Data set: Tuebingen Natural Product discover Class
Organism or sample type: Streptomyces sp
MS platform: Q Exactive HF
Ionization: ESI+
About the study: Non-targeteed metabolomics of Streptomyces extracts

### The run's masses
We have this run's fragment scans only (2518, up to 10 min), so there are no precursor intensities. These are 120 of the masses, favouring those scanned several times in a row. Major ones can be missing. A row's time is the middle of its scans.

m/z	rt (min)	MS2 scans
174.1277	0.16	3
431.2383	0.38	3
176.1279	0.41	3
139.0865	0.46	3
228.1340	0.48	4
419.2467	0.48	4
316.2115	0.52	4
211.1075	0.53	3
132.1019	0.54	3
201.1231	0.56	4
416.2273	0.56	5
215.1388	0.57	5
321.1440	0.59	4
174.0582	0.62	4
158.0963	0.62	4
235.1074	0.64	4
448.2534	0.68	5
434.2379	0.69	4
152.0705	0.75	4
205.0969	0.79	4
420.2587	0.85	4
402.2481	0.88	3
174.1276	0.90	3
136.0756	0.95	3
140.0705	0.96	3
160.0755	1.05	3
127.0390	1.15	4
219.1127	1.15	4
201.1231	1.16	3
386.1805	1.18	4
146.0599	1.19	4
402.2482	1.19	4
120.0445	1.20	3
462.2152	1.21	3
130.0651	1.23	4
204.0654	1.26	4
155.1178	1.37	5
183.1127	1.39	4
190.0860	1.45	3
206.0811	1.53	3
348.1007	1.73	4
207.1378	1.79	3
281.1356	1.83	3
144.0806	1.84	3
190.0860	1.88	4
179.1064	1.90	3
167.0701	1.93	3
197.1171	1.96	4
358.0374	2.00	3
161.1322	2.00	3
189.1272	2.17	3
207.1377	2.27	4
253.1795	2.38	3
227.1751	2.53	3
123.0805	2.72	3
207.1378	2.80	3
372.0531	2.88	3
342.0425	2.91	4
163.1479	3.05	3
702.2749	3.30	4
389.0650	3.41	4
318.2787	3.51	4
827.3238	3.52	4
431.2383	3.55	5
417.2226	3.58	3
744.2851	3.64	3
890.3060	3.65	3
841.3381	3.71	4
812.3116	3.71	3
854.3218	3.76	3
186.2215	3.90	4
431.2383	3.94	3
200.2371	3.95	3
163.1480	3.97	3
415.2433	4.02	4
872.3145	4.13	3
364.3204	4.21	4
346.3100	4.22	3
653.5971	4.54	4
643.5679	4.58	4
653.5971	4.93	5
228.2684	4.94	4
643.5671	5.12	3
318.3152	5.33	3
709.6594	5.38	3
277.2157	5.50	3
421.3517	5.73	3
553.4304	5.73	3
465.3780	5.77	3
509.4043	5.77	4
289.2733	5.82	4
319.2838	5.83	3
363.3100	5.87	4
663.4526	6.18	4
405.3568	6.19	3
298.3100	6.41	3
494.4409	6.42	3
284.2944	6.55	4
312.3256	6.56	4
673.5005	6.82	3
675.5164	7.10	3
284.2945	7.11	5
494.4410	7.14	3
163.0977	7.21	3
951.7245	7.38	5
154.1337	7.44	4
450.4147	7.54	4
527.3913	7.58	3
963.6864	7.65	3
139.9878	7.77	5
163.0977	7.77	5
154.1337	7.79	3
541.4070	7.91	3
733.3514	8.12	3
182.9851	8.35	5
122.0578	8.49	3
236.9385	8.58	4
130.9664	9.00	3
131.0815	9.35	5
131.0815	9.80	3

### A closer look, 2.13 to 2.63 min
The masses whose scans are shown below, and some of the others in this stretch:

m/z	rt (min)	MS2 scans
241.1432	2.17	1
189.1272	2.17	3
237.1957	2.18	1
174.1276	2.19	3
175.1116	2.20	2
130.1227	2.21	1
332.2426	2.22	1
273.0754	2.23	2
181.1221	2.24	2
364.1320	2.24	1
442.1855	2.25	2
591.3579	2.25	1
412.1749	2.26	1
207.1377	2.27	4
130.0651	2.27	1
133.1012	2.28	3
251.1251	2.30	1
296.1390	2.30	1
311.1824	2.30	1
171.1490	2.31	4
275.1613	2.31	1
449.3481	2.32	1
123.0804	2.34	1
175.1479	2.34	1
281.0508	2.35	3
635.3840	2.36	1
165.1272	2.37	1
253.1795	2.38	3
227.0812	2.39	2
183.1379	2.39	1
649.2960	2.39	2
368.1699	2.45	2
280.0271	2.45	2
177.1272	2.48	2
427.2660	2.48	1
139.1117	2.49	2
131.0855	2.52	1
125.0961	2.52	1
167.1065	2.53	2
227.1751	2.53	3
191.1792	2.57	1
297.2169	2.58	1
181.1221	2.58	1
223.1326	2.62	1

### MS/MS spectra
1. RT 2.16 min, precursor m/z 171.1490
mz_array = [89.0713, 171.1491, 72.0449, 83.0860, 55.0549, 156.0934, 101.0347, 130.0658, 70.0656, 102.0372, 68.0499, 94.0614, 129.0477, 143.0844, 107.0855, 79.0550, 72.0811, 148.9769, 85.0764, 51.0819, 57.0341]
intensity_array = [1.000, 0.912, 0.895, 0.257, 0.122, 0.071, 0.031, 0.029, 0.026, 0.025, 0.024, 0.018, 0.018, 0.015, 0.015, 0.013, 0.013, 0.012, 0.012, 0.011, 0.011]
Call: C9H19N2O+; most likely C9H18N2O as [M+H]+. No structure assigned.
Chance of each structure for C9H18N2O [M+H]+:
3-Cyclohexyl-1,1-dimethylurea, CN(C)C(=O)NC1CCCCC1: 28%
none of these: 72%
Assigned peaks:
55.0549 = C4H7+
72.0449 = C3H6NO+ (C6H13N lost)
83.0860 = C6H11+ (C3H8N2O lost)
89.0713 = C3H9N2O+ (C6H10 lost)
171.1491 = precursor

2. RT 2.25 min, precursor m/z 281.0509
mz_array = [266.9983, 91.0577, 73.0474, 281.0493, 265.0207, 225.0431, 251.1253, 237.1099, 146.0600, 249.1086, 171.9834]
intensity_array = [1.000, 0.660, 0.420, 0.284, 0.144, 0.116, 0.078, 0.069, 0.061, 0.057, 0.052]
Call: Reads as siloxane background ion.

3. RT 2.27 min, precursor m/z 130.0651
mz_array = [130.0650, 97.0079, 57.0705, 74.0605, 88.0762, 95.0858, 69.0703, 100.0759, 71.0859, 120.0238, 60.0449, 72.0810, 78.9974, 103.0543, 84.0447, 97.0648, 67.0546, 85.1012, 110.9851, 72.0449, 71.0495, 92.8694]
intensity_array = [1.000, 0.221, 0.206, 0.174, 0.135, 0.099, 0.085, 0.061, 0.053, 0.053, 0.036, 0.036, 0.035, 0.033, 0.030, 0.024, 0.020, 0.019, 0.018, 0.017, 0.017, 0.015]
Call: Ion formula C9H8N+; adduct and structure open.

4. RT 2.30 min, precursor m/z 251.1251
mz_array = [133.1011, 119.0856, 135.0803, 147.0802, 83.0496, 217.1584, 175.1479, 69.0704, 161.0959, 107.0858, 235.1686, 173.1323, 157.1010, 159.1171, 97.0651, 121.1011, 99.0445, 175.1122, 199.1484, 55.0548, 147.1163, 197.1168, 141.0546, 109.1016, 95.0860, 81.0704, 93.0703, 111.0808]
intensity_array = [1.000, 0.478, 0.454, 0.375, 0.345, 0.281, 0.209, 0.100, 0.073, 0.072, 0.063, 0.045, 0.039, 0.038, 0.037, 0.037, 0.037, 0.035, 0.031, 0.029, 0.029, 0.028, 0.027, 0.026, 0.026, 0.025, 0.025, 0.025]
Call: Ion formula probably C12H20NaO4+. This ion alone may not settle the call.
Assigned peaks:
69.0704 = C5H9+
83.0496 = C5H7O+
107.0858 = C8H11+
119.0856 = C9H11+
133.1011 = C10H13+
135.0803 = C9H11O+
147.0802 = C10H11O+
161.0959 = C11H13O+

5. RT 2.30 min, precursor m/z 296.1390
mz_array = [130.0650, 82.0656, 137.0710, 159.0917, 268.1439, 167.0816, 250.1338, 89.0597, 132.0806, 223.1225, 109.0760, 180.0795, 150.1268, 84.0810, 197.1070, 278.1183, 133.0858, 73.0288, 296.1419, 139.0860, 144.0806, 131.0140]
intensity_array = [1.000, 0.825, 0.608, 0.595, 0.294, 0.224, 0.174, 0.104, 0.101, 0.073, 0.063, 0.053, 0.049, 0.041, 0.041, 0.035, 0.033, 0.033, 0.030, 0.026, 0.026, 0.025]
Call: C17H18N3O2+; most likely C17H17N3O2 as [M+H]+. No structure assigned.
Assigned peaks:
82.0656 = C5H8N+
84.0810 = C5H10N+
109.0760 = C6H9N2+
130.0650 = C9H8N+
132.0806 = C9H10N+
137.0710 = C7H9N2O+
159.0917 = C10H11N2+
167.0816 = C8H11N2O2+
197.1070 = C13H13N2+ (C4H5NO2 lost)
223.1225 = C15H15N2+ (C2H3NO2 lost)
250.1338 = C16H16N3+ (CH2O2 lost)
268.1439 = C16H18N3O+ (CO lost)
296.1419 = precursor

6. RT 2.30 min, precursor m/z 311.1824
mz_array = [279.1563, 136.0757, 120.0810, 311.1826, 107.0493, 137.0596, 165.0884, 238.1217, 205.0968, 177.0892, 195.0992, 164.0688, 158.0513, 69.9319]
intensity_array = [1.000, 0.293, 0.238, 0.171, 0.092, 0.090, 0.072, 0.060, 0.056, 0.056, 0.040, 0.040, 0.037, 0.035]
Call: Neutral losses: CH4O to 279.1563. Fragments with one fitting formula: 136.0757 C8H10NO+, 107.0493 C7H7O+. Commonly read as 136.0757 (tyrosine immonium), though other structures fit.

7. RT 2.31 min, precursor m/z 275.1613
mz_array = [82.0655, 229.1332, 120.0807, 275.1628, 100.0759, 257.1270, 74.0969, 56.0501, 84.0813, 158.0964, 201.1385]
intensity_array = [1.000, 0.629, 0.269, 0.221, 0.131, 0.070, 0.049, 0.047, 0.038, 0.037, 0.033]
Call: Fragments with one fitting formula: 100.0759 C5H10NO+, 82.0655 C5H8N+.

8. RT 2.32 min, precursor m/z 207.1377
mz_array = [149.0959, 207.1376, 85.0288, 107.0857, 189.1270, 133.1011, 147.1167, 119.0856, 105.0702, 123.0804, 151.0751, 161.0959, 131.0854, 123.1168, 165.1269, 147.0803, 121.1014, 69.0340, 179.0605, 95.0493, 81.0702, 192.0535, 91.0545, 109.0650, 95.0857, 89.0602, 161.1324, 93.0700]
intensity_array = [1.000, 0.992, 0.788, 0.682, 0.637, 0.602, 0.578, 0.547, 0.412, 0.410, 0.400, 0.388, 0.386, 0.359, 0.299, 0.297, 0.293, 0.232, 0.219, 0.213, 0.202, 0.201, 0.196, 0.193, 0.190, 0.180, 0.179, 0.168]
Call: Ion formula C13H19O2+; adduct and structure open.
Chance of each structure for C13H18O2 [M+H]+:
CC1=C(C(=O)C=CCO)C(C)(C)CC=C1: 10%
CC(=O)C=C(O)C1=C(C)C=CCC1(C)C: 9%
none of these: 81%
Assigned peaks:
69.0340 = C4H5O+
81.0702 = C6H9+
85.0288 = C4H5O2+
91.0545 = C7H7+
93.0700 = C7H9+
95.0493 = C6H7O+
95.0857 = C7H11+
105.0702 = C8H9+
107.0857 = C8H11+
109.0650 = C7H9O+ (C6H10O lost)
119.0856 = C9H11+ (C4H8O2 lost)
121.1014 = C9H13+ (C4H6O2 lost)
123.0804 = C8H11O+ (C5H8O lost)
123.1168 = C9H15+ (C4H4O2 lost)
131.0854 = C10H11+ (C3H8O2 lost)
133.1011 = C10H13+ (C3H6O2 lost)
147.0803 = C10H11O+ (C3H8O lost)
147.1167 = C11H15+ (C2H4O2 lost)
149.0959 = C10H13O+ (C3H6O lost)
151.0751 = C9H11O2+ (C4H8 lost)
161.0959 = C11H13O+ (C2H6O lost)
161.1324 = C12H17+ (CH2O2 lost)
165.1269 = C11H17O+ (C2H2O lost)
189.1270 = C13H17O+ (H2O lost)
207.1376 = precursor

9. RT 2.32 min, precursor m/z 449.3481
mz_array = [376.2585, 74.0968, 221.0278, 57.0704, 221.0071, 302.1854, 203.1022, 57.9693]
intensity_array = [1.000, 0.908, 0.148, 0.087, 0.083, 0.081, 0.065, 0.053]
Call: Fragments with one fitting formula: 74.0968 C4H12N+, 57.0704 C4H9+.

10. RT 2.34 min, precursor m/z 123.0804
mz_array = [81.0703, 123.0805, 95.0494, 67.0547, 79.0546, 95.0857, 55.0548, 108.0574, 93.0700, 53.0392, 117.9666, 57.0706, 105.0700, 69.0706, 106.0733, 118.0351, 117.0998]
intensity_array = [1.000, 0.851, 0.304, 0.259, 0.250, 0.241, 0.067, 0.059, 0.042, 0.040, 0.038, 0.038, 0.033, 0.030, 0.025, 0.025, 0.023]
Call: Ion formula C8H11O+; adduct and structure open.
Assigned peaks:
55.0548 = C4H7+ (C4H4O lost)
67.0547 = C5H7+ (C3H4O lost)
79.0546 = C6H7+ (C2H4O lost)
81.0703 = C6H9+ (C2H2O lost)
93.0700 = C7H9+ (CH2O lost)
95.0494 = C6H7O+ (C2H4 lost)
95.0857 = C7H11+ (CO lost)
123.0805 = precursor

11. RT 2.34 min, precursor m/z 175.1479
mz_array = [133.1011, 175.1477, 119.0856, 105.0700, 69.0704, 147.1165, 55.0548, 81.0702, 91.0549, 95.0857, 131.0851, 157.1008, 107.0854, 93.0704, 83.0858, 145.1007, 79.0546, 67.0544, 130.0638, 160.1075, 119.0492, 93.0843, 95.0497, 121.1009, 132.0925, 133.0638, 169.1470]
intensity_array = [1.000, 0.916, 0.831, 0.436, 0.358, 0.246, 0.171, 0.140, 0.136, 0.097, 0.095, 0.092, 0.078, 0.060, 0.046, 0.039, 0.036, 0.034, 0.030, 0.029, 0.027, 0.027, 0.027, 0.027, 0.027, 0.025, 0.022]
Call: Ion formula C13H19+; adduct and structure open.
Chance of each structure for C13H20O [M+H-H2O]+:
2,5,5-trimethyl-1,3,6,7-tetrahydronaphthalen-2-ol, CC1(O)CC=C2C(=CCCC2(C)C)C1: 12%
CC1=CC2=CC(O)CC(C)(C)C2CC1 (in silico): 3%
none of these: 85%
Assigned peaks:
55.0548 = C4H7+
69.0704 = C5H9+
81.0702 = C6H9+ (C7H10 lost)
83.0858 = C6H11+ (C7H8 lost)
91.0549 = C7H7+ (C6H12 lost)
93.0704 = C7H9+ (C6H10 lost)
95.0857 = C7H11+ (C6H8 lost)
105.0700 = C8H9+ (C5H10 lost)
107.0854 = C8H11+ (C5H8 lost)
119.0856 = C9H11+ (C4H8 lost)
131.0851 = C10H11+ (C3H8 lost)
133.1011 = C10H13+ (C3H6 lost)
147.1165 = C11H15+ (C2H4 lost)
175.1477 = precursor

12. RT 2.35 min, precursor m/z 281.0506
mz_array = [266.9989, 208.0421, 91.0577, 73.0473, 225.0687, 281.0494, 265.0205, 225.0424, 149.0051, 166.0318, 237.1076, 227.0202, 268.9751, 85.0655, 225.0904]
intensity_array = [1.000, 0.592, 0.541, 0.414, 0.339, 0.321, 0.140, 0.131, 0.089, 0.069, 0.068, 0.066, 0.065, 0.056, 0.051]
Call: Reads as siloxane background ion.

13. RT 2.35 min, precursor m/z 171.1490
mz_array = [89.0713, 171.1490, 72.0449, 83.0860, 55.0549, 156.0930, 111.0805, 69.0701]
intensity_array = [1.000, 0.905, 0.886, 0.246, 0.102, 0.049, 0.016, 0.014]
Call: C9H19N2O+; most likely C9H18N2O as [M+H]+. No structure assigned.
Chance of each structure for C9H18N2O [M+H]+:
3-Cyclohexyl-1,1-dimethylurea, CN(C)C(=O)NC1CCCCC1: 28%
none of these: 72%
Assigned peaks:
55.0549 = C4H7+
72.0449 = C3H6NO+ (C6H13N lost)
83.0860 = C6H11+ (C3H8N2O lost)
89.0713 = C3H9N2O+ (C6H10 lost)
171.1490 = precursor

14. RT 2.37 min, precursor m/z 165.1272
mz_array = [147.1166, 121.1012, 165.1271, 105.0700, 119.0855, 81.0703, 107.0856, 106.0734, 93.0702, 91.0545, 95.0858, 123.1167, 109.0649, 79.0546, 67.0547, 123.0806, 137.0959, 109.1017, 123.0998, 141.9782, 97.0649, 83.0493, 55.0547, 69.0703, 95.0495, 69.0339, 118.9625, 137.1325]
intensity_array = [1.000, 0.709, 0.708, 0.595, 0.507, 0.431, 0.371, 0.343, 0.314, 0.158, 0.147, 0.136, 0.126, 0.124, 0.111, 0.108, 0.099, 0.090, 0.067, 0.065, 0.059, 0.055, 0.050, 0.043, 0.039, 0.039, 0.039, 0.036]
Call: Ion formula C11H17O+; adduct and structure open. Class: Organooxygen compounds.
Assigned peaks:
55.0547 = C4H7+
67.0547 = C5H7+ (C6H10O lost)
69.0703 = C5H9+ (C6H8O lost)
79.0546 = C6H7+ (C5H10O lost)
81.0703 = C6H9+ (C5H8O lost)
83.0493 = C5H7O+ (C6H10 lost)
91.0545 = C7H7+ (C4H10O lost)
93.0702 = C7H9+ (C4H8O lost)
95.0858 = C7H11+ (C4H6O lost)
97.0649 = C6H9O+ (C5H8 lost)
105.0700 = C8H9+ (C3H8O lost)
107.0856 = C8H11+ (C3H6O lost)
109.0649 = C7H9O+ (C4H8 lost)
109.1017 = C8H13+ (C3H4O lost)
119.0855 = C9H11+ (C2H6O lost)
121.1012 = C9H13+ (C2H4O lost)
123.0806 = C8H11O+ (C3H6 lost)
123.1167 = C9H15+ (C2H2O lost)
137.0959 = C9H13O+ (C2H4 lost)
147.1166 = C11H15+ (H2O lost)
165.1271 = precursor

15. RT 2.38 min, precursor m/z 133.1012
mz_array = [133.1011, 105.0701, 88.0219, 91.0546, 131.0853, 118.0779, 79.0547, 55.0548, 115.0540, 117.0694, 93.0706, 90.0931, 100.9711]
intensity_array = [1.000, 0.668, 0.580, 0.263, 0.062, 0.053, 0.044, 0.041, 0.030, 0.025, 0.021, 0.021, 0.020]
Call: Ion formula C10H13+; adduct and structure open. Class: Benzene and substituted derivatives.
Assigned peaks:
55.0548 = C4H7+ (C6H6 lost)
79.0547 = C6H7+ (C4H6 lost)
91.0546 = C7H7+ (C3H6 lost)
105.0701 = C8H9+ (C2H4 lost)
133.1011 = precursor

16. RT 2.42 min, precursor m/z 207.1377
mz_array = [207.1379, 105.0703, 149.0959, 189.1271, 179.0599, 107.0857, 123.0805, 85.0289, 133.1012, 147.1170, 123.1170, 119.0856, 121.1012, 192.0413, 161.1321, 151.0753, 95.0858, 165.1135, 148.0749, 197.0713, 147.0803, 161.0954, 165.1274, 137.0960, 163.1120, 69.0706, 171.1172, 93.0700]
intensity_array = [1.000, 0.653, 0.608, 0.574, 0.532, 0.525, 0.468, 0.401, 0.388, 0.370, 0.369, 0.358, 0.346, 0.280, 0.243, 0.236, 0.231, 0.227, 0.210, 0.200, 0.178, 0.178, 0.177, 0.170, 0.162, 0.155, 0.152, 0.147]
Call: Ion formula C13H19O2+; adduct and structure open.
Assigned peaks:
69.0706 = C5H9+
85.0289 = C4H5O2+
93.0700 = C7H9+
95.0858 = C7H11+
105.0703 = C8H9+
107.0857 = C8H11+
119.0856 = C9H11+ (C4H8O2 lost)
121.1012 = C9H13+ (C4H6O2 lost)
123.0805 = C8H11O+ (C5H8O lost)
123.1170 = C9H15+ (C4H4O2 lost)
133.1012 = C10H13+ (C3H6O2 lost)
137.0960 = C9H13O+ (C4H6O lost)
147.0803 = C10H11O+ (C3H8O lost)
147.1170 = C11H15+ (C2H4O2 lost)
149.0959 = C10H13O+ (C3H6O lost)
151.0753 = C9H11O2+ (C4H8 lost)
161.0954 = C11H13O+ (C2H6O lost)
161.1321 = C12H17+ (CH2O2 lost)
163.1120 = C11H15O+ (C2H4O lost)
165.1274 = C11H17O+ (C2H2O lost)
171.1172 = C13H15+ (2 H2O lost)
189.1271 = C13H17O+ (H2O lost)
207.1379 = precursor

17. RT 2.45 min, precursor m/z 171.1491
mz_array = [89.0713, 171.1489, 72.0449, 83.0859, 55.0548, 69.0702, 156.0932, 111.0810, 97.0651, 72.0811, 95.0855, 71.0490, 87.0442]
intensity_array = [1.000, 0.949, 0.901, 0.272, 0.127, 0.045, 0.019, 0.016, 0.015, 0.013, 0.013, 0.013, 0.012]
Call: C9H19N2O+; most likely C9H18N2O as [M+H]+. No structure assigned.
Chance of each structure for C9H18N2O [M+H]+:
3-Cyclohexyl-1,1-dimethylurea, CN(C)C(=O)NC1CCCCC1: 28%
none of these: 72%
Assigned peaks:
55.0548 = C4H7+
69.0702 = C5H9+
72.0449 = C3H6NO+ (C6H13N lost)
83.0859 = C6H11+ (C3H8N2O lost)
89.0713 = C3H9N2O+ (C6H10 lost)
171.1489 = precursor

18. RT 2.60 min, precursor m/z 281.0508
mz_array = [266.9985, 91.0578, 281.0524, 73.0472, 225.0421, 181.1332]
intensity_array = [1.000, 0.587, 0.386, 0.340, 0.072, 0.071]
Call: Reads as siloxane background ion.

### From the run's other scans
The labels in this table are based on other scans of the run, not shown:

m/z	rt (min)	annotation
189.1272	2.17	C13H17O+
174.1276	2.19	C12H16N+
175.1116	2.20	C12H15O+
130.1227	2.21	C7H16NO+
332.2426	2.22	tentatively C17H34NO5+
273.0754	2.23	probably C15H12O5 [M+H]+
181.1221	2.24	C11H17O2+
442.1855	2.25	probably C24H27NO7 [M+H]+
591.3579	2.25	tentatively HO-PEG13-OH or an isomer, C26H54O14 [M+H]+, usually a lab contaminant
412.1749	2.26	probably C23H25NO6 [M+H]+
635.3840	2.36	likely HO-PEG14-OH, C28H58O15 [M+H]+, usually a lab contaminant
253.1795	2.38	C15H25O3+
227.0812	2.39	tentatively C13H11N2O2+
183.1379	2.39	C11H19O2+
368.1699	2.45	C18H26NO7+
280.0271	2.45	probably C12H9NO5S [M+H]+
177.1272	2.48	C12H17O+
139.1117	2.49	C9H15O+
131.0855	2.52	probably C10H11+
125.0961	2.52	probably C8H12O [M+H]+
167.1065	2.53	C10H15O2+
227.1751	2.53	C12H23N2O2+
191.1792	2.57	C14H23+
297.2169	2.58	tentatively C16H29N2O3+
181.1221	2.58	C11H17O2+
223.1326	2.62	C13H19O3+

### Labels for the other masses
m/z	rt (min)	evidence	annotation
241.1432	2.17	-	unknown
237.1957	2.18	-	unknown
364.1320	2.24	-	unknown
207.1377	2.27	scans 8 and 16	C13H19O2+
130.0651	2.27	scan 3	probably C9H8N+
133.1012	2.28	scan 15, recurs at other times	C10H13+ (perhaps background, or a peak's tail)
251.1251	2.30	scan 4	tentatively C12H20NaO4+
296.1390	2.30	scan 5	probably C17H17N3O2 [M+H]+
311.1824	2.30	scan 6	unknown
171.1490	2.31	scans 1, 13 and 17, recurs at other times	probably C9H18N2O [M+H]+ (perhaps background, or a peak's tail)
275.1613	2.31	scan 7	unknown
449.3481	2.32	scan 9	unknown
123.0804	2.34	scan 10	C8H11O+
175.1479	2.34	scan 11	C13H19+
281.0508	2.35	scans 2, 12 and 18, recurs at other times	probably a siloxane background ion (perhaps background, or a peak's tail)
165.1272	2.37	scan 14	C11H17O+
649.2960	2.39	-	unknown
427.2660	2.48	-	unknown